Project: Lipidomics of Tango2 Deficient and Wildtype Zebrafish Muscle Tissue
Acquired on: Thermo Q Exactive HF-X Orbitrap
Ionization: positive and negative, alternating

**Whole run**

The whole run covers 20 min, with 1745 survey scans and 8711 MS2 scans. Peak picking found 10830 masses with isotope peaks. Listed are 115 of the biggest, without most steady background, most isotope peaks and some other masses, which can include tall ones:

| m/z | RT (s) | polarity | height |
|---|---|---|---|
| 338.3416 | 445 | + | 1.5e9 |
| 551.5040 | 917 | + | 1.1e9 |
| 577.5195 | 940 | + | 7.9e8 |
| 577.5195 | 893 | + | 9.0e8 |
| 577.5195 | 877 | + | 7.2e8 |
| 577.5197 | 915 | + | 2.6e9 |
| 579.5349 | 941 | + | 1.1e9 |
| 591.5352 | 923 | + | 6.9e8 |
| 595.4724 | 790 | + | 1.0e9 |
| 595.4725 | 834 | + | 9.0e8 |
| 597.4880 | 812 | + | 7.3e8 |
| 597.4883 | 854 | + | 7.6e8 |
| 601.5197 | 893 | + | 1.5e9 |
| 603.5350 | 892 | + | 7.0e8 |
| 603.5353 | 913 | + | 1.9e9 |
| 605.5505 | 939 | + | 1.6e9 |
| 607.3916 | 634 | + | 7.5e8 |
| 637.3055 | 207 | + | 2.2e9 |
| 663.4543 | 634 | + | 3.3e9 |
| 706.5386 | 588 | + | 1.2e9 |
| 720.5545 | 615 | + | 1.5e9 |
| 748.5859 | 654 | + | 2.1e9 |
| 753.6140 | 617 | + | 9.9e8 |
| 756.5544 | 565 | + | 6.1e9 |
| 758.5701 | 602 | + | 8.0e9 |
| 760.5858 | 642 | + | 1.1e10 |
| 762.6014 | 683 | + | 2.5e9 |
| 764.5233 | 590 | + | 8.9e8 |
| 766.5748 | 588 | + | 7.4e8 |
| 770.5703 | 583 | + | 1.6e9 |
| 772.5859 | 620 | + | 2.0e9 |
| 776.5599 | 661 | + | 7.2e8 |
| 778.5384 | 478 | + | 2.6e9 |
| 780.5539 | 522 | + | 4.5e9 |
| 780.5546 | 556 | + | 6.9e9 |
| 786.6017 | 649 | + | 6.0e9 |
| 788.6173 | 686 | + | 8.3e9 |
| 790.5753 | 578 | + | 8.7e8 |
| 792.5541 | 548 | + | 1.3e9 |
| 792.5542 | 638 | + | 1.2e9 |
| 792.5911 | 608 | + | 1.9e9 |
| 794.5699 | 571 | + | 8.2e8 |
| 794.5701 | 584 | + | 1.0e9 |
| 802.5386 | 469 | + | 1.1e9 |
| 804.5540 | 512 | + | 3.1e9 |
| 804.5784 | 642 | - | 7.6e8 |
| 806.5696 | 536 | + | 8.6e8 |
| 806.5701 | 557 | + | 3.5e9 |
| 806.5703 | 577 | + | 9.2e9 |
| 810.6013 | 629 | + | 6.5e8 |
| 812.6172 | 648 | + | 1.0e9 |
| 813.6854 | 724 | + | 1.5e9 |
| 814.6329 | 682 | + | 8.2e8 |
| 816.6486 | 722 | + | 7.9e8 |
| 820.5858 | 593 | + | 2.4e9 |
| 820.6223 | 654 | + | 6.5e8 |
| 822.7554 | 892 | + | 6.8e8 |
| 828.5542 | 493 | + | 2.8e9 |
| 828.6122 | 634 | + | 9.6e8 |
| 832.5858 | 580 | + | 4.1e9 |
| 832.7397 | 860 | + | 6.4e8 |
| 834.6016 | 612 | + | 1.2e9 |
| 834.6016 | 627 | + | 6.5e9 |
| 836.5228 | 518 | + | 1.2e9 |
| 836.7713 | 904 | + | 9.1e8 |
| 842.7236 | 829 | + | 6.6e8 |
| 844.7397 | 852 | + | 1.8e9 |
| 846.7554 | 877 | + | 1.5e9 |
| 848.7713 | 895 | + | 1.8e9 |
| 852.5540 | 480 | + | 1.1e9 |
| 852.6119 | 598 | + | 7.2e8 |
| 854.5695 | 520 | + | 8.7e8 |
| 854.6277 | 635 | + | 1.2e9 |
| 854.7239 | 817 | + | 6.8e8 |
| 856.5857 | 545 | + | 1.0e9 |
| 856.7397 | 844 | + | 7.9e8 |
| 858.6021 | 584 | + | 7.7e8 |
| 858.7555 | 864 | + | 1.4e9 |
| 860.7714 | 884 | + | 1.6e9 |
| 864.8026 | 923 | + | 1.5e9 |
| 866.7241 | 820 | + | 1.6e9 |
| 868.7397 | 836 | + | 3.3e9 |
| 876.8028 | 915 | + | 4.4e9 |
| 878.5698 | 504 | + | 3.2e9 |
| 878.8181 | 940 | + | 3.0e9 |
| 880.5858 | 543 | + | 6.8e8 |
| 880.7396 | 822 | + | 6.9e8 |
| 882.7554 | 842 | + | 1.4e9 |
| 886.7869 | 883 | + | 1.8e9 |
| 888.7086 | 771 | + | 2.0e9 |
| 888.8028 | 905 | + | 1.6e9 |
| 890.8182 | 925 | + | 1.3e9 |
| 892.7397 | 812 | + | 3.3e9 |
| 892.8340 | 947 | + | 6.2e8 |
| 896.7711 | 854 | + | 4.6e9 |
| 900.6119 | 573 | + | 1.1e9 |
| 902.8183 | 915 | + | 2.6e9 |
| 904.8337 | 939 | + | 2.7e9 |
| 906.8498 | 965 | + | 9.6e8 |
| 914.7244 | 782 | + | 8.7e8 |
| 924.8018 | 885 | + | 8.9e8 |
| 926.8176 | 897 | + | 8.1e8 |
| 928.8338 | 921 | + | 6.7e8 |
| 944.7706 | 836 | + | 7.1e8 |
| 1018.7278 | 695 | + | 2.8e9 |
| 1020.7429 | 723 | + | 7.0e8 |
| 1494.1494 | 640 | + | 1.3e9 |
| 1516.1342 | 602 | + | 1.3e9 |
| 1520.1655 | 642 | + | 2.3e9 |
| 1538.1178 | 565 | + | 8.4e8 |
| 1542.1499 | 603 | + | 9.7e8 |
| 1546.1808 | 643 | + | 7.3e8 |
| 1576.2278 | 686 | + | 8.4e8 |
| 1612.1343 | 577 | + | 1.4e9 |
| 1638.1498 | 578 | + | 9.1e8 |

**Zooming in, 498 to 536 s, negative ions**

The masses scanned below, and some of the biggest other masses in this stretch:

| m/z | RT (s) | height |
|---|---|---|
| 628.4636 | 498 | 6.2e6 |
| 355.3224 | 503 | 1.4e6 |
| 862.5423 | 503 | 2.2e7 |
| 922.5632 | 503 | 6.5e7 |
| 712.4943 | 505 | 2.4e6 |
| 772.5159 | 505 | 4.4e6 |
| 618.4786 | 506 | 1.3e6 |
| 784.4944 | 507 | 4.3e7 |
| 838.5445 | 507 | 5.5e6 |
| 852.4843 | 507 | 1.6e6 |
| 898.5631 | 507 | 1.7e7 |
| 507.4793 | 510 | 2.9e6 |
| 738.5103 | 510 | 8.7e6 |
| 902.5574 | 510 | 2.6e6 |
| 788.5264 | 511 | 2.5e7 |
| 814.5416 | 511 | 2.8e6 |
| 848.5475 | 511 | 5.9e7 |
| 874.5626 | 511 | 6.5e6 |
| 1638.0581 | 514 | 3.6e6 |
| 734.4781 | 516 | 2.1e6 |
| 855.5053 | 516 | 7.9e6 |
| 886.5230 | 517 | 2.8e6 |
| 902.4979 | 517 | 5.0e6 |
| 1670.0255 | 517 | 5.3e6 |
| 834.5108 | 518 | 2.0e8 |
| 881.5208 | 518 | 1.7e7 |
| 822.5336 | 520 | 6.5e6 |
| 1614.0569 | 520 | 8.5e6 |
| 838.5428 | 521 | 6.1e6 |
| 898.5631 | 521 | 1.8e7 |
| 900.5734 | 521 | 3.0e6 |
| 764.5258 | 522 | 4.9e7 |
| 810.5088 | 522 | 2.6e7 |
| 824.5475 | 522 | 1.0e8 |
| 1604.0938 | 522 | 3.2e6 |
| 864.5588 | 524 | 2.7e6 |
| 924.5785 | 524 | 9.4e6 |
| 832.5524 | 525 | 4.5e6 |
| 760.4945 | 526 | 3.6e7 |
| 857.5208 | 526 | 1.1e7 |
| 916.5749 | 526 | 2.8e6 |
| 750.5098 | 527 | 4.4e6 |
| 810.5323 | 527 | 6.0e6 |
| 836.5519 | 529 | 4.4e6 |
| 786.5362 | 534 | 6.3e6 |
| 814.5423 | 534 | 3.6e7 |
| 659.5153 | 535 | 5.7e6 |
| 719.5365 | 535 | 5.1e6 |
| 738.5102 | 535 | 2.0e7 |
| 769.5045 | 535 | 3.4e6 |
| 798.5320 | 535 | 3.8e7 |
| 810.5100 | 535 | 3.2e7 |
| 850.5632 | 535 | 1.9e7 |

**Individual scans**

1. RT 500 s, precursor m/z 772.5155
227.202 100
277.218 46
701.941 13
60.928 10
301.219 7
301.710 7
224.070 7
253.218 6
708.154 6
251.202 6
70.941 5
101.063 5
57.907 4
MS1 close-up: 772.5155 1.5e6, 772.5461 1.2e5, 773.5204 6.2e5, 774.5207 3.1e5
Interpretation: Ion formula probably C41H75NO10P-. (p = 0.60).
Peaks:
- m/z 301.219 C20H29O2-
- m/z 277.218 C18H29O2-
- m/z 253.218 C16H29O2-
- m/z 251.202 C16H27O2-
- m/z 227.202 C14H27O2-
- m/z 224.070 C7H15NO5P-

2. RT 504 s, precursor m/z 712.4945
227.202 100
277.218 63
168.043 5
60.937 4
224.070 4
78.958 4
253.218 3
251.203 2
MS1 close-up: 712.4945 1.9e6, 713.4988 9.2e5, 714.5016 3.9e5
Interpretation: Ion C39H71NO8P-, likely [M-H]- of C39H72NO8P; structure open. (p = 0.97).
Peaks:
- m/z 277.218 C18H29O2-
- m/z 227.202 C14H27O2-
- m/z 224.070 C7H15NO5P-
Candidates for C39H72NO8P [M-H]-, with the chance of each:
- 25% CCC=CCC=CCC=CCCCCCCCC(=O)OC(COC(=O)CCCCCCCCCCCCC)COP(=O)(O)OCCN(C)C
- 15% CCC=CCC=CCC=CCCCCCCCC(=O)OCC(COP(=O)(O)OCCN(C)C)OC(=O)CCCCCCCCCCCCC
- 60% not listed

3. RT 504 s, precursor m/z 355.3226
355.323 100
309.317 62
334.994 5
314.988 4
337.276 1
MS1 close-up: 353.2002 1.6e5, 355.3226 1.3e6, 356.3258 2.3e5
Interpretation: Composition C22H43O3-; not identified further. May be an in-source fragment. (p = 0.98).
Peaks:
- m/z 355.323 C22H43O3- (precursor)
- m/z 309.317 C21H41O- (loss of CH2O2)

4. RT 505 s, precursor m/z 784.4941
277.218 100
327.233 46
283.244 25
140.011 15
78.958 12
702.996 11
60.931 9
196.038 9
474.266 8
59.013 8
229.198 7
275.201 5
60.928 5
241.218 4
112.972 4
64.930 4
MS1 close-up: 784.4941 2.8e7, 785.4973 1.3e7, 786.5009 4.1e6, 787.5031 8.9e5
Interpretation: [M-H]- of PE 18:3_22:6, C45H72NO8P (rule-based lipid annotation).
Peaks:
- m/z 474.266 C30H36NO4-
- m/z 327.233 C22H31O2-
- m/z 283.244 C21H31-
- m/z 277.218 C18H29O2-
- m/z 241.218 C15H29O2-
- m/z 229.198 C17H25-
- m/z 196.038 C5H11NO5P-
- m/z 140.011 C6H4O4-•

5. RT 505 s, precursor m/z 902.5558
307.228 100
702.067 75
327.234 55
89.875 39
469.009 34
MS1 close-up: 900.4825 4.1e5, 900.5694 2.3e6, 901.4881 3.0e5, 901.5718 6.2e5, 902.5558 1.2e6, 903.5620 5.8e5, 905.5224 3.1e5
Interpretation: Tentatively CCC=CCC=CCC=CCC=CCC=CCC=CCCC(=O)OC(COC(=O)CCCC=CCC1C(O)CC(O)C1C=CC(O)CCCCC)COP(=O)([O-])OCC[N+](C)(C)C or a related isomer (C50H82NO11P, [M-H]-). (p = 0.51).
Peaks:
- m/z 327.234 C22H31O2-
- m/z 307.228 C19H31O3-

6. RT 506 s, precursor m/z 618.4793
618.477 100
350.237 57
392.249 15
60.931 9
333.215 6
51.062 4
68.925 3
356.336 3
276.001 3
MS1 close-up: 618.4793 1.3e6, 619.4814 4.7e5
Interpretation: Ion C34H68NO6S-, likely [M-H]- of C34H69NO6S; structure open. (p = 0.96).
Peaks:
- m/z 618.477 C34H68NO6S- (precursor)
- m/z 392.249 C19H38NO5S-
- m/z 356.336 C22H46NS-
- m/z 350.237 C17H36NO4S-
- m/z 333.215 C20H31NOS-•
Candidates for C34H69NO6S [M-H]-, with the chance of each:
- 39% Sulfobacin A, CC(C)CCCCCCCCCCCC(O)CC(=O)NC(CS(=O)(=O)O)C(O)CCCCCCCCCCCC(C)C
- 61% not listed

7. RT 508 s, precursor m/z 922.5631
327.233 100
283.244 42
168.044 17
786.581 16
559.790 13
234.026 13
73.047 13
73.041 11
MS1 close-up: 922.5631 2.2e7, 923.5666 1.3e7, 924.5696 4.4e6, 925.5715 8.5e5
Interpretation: Likely the lipid PC 44:12 (C52H80NO8P, [M+HCOO]-). (p = 0.83).
Peaks:
- m/z 327.233 C22H31O2-
- m/z 283.244 C21H31-
- m/z 168.044 C4H11NO4P-

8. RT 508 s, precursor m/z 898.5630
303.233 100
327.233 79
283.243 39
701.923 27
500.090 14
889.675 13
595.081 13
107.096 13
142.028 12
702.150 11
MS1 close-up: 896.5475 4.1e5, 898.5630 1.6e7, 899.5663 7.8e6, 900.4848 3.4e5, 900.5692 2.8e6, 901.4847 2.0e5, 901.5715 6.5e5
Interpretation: Composition C51H81NO10P-; not identified further.

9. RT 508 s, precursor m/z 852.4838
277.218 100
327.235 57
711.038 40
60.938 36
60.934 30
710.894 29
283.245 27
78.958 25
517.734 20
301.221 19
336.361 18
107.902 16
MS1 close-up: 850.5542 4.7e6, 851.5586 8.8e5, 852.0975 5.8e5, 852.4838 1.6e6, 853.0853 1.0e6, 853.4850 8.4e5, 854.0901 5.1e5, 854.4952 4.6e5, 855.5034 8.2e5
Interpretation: Appears at about the same time as scan 4, and the two masses fit one molecule, C45H72NO8P, as [M-H]- there and [M-H+HCOONa]- here. Going by this scan only: Ion C48H71NO10P-, likely [M-H]- of C48H72NO10P; structure open. The spectrum may be mixed.

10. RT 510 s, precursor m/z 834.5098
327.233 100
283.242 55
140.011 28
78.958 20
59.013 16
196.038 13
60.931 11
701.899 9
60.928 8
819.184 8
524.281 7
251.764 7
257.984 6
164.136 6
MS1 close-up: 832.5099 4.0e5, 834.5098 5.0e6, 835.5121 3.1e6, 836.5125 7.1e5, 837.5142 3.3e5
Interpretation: Lipid: PE 22:6_22:6 (C49H74NO8P, [M-H]-).
Peaks:
- m/z 196.038 C9H8O5-•

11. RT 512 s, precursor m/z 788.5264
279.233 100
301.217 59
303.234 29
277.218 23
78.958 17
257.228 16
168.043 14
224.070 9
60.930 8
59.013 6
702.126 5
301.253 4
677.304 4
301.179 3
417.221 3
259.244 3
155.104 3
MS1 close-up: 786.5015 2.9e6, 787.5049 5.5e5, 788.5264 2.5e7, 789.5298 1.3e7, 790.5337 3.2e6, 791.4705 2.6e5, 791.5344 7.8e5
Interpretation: Ion C45H75NO8P-, likely [M-H]- of C45H76NO8P; structure open. (p = 0.97).
Peaks:
- m/z 303.234 C20H31O2-
- m/z 279.233 C18H31O2-
- m/z 277.218 C18H29O2-
- m/z 257.228 C19H29-
- m/z 224.070 C7H15NO5P-
- m/z 168.043 C8H8O4-•

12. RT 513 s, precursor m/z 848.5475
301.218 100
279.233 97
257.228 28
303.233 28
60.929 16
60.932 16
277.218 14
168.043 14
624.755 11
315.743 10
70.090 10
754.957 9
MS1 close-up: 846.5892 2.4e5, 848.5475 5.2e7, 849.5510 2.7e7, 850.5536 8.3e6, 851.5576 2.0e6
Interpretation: Ion C47H79NO10P-, likely [M+HCOO]- of C46H78NO8P; structure open. (p = 0.95).
Peaks:
- m/z 303.233 C20H31O2-
- m/z 301.218 C20H29O2-
- m/z 279.233 C18H31O2-
- m/z 277.218 C18H29O2-
- m/z 257.228 C19H29-
- m/z 168.043 C4H11NO4P-

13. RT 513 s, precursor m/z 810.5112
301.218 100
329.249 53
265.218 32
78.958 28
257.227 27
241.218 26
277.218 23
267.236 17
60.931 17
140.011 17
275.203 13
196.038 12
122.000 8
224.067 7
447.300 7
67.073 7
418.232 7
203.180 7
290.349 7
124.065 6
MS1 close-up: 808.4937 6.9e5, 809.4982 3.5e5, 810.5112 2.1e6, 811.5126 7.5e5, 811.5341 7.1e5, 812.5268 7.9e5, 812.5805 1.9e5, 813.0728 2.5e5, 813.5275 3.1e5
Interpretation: PE 20:5_22:5, C47H74NO8P, [M-H]-; phosphatidylethanolamine by its class-specific fragments. Double-bond positions are not determined.
Peaks:
- m/z 329.249 C22H33O2-
- m/z 301.218 C20H29O2-
- m/z 277.218 C18H29O2-
- m/z 275.203 C18H27O2-
- m/z 265.218 C17H29O2-
- m/z 241.218 C15H29O2-
- m/z 196.038 C9H8O5-•
- m/z 140.011 C2H7NO4P-

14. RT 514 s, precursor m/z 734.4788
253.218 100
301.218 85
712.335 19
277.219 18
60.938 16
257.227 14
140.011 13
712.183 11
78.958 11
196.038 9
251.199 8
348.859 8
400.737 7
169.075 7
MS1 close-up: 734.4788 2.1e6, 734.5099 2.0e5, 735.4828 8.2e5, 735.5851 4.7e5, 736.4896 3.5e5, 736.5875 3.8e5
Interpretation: The fragments point to phosphatidylethanolamine: PE 16:1_20:5, C41H70NO8P, [M-H]-. Chain lengths come from the fragments; sn-positions and double-bond positions are open.
Peaks:
- m/z 301.218 C20H29O2-
- m/z 277.219 C18H29O2-
- m/z 253.218 C16H29O2-
- m/z 196.038 C5H11NO5P-
- m/z 140.011 C6H4O4-•

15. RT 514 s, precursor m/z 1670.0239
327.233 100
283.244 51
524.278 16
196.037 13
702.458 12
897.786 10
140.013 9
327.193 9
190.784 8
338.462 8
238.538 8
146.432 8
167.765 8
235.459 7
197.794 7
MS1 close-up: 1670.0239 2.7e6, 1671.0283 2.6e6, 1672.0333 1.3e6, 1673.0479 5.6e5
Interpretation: Appears at about the same time as scan 10, and the two masses fit one molecule, C49H74NO8P, as [M-H]- there and [2M-H]- here. Likely the lipid PE 44:12 (C49H74NO8P, [2M-H]-). Another ion of the same compound would help confirm this. (p = 0.71).
Peaks:
- m/z 327.233 C15H36O5P-
- m/z 327.193 C16H27N2O5-
- m/z 283.244 C21H31-
- m/z 140.013 C2H7NO4P-

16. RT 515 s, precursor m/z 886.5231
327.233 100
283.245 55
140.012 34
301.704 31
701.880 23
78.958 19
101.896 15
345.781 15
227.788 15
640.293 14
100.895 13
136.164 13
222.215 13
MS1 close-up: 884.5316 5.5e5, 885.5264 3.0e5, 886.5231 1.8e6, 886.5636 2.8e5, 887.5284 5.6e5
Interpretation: Composition C47H76F3NO9P-; not identified further. (p = 0.97). Class: Glycerophospholipids. Another ion of the same compound would help confirm this.
Peaks:
- m/z 140.012 C2H7NO4P-

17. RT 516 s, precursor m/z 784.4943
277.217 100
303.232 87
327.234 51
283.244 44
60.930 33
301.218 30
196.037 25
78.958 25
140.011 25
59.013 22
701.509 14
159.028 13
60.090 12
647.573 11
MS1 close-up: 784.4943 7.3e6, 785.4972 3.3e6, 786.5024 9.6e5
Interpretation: [M-H]- of PE 18:3_22:6, C45H72NO8P (rule-based lipid annotation). Chain lengths come from the fragments; sn-positions and double-bond positions are open.
Peaks:
- m/z 327.234 C22H31O2-
- m/z 301.218 C20H29O2-
- m/z 283.244 C21H31-

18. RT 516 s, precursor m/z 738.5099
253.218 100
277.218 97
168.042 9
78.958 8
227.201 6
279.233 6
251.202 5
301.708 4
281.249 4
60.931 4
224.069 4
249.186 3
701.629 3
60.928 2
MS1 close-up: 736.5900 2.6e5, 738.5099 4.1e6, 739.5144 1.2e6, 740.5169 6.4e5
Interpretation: Ion C41H73NO8P-, likely [M-H]- of C41H74NO8P; structure open. (p = 0.98).
Peaks:
- m/z 281.249 C18H33O2-
- m/z 279.233 C18H31O2-
- m/z 277.218 C18H29O2-
- m/z 253.218 C16H29O2-
- m/z 251.202 C16H27O2-
Candidates for C41H74NO8P [M-H]-, with the chance of each:
- 23% CCC=CCC=CCC=CCCCCCCCC(=O)OC(COC(=O)CCCCCCCC=CCCCCCC)COP(=O)(O)OCCN(C)C
- 16% CCC=CCC=CCC=CCCCCCCCC(=O)OCC(COP(=O)(O)OCCN(C)C)OC(=O)CCCCCCCC=CCCCCCC
- 61% not listed

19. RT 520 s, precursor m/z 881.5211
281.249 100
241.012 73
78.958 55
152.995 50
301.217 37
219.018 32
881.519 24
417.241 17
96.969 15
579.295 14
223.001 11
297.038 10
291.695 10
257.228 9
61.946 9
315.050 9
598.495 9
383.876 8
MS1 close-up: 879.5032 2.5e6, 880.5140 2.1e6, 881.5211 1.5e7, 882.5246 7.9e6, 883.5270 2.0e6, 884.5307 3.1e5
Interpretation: The fragments point to phosphatidylinositol: PI 18:1_20:5, C47H79O13P, [M-H]-.
Peaks:
- m/z 881.519 C47H78O13P- (precursor)
- m/z 579.295 C27H48O11P-
- m/z 315.050 C9H16O10P-
- m/z 281.249 C18H33O2-
- m/z 257.228 C19H29-

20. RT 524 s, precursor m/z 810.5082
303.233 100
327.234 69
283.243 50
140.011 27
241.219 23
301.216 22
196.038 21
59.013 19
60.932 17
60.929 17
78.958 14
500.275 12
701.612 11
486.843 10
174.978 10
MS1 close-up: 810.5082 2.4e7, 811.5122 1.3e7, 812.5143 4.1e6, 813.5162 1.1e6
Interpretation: phosphatidylethanolamine; PE 20:4_22:6; C47H74NO8P; [M-H]-.
Peaks:
- m/z 327.234 C22H31O2-
- m/z 303.233 C20H31O2-
- m/z 241.219 C15H29O2-
- m/z 196.038 C5H11NO5P-
- m/z 140.011 C2H7NO4P-

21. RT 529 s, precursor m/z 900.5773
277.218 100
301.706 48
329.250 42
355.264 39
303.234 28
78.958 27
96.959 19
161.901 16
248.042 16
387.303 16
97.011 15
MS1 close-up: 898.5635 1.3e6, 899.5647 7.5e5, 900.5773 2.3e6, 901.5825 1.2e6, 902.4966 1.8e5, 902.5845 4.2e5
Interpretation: Ion C51H83NO10P-, likely [M+HCOO]- of C50H82NO8P; structure open. (p = 0.90).
Peaks:
- m/z 355.264 C17H40O5P-
- m/z 329.250 C22H33O2-
- m/z 303.234 C20H31O2-
- m/z 277.218 C18H29O2-

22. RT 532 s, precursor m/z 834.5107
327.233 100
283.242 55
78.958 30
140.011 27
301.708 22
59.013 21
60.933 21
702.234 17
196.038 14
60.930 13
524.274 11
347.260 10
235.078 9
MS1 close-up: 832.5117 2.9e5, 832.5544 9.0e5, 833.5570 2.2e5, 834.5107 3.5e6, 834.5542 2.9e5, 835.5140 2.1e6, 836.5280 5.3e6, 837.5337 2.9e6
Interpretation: The fragments point to phosphatidylethanolamine: PE 22:6_22:6, C49H74NO8P, [M-H]-.
Peaks:
- m/z 347.260 C22H35O3-
- m/z 327.233 C22H31O2-
- m/z 235.078 C16H11O2-
- m/z 196.038 C9H8O5-•
- m/z 140.011 C6H4O4-•

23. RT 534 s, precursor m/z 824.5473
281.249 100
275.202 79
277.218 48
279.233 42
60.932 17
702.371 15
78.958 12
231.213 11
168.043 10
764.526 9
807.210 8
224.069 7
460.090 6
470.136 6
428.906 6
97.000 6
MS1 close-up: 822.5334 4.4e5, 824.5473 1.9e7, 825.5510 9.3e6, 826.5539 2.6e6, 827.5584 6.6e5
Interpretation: Level 3: PC 36:5 | C44H78NO8P | [M+HCOO]-. Sum composition; the individual chains are not resolved.
Peaks:
- m/z 764.526 C43H75NO8P- (loss of C2H4O2)
- m/z 281.249 C18H33O2-
- m/z 277.218 C18H29O2-
- m/z 231.213 C17H27-

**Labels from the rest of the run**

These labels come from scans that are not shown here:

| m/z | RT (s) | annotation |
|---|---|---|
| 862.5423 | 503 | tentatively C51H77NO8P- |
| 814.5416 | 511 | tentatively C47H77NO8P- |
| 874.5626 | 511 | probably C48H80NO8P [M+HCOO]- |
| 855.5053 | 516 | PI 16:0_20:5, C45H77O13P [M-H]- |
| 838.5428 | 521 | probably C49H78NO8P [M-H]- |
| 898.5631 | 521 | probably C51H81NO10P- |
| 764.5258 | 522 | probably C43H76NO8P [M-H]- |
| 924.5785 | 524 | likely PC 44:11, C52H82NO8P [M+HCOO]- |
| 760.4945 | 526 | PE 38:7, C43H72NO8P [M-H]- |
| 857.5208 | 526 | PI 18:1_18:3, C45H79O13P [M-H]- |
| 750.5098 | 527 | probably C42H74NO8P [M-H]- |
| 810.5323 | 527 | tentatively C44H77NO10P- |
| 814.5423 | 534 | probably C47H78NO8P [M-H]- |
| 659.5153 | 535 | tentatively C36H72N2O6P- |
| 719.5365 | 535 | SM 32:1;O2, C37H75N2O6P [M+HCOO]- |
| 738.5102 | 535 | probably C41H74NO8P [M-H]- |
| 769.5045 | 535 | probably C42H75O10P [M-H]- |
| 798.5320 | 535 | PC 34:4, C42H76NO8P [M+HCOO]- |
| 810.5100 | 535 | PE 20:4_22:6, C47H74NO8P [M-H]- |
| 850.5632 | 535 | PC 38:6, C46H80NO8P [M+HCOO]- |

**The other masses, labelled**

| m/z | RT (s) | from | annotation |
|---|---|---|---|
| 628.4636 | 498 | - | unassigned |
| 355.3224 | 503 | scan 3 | C22H43O3- |
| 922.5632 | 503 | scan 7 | likely PC 44:12, C52H80NO8P [M+HCOO]- |
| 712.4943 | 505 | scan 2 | probably C39H72NO8P [M-H]- |
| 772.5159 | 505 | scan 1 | tentatively C41H75NO10P- |
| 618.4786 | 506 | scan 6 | probably C34H69NO6S [M-H]- |
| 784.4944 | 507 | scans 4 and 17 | PE 18:3_22:6, C45H72NO8P [M-H]- |
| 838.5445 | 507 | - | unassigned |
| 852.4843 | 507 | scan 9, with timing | probably C48H72NO10P [M-H]- (the spectrum may be mixed), though it may just be [M-H+HCOONa]- of the molecule that gives 784.4944 (PE 18:3_22:6) |
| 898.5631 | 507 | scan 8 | probably C51H81NO10P- |
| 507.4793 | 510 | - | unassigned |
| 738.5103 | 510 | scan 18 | probably C41H74NO8P [M-H]- |
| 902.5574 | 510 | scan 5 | tentatively CCC=CCC=CCC=CCC=CCC=CCC=CCCC(=O)OC(COC(=O)CCCC=CCC1C(O)CC(O)C1C=CC(O)CCCCC)COP(=O)([O-])OCC[N+](C)(C)C or an isomer, C50H82NO11P [M-H]- |
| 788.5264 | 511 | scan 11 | probably C45H76NO8P [M-H]- |
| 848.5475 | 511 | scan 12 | probably C46H78NO8P [M+HCOO]- |
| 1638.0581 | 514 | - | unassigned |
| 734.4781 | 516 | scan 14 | PE 16:1_20:5, C41H70NO8P [M-H]- |
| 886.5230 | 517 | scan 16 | probably C47H76F3NO9P- |
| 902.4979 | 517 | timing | probably [M-H+HCOONa]- of the molecule that gives 834.5108 (PE 22:6_22:6) |
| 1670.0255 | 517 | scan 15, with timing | probably [2M-H]- of the molecule that gives 834.5108 (PE 22:6_22:6) |
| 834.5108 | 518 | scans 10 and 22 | PE 22:6_22:6, C49H74NO8P [M-H]- |
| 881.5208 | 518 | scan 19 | PI 18:1_20:5, C47H79O13P [M-H]- |
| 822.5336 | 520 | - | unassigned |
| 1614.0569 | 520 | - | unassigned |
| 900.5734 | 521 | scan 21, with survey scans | probably an isotope peak of 898.5631, and not the ion that its scan alone suggests |
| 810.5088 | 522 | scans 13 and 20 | PE 20:5_22:5, C47H74NO8P [M-H]- |
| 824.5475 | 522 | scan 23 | PC 36:5, C44H78NO8P [M+HCOO]- |
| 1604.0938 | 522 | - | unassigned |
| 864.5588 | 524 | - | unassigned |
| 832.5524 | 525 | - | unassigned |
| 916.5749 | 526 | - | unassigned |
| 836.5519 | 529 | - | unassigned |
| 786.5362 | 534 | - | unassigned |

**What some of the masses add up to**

- At 518 s, 3 masses probably come from one molecule, PE 22:6_22:6 (C49H74NO8P): 834.5108 [M-H]-, 902.4979 [M-H+HCOONa]- and 1670.0255 [2M-H]-.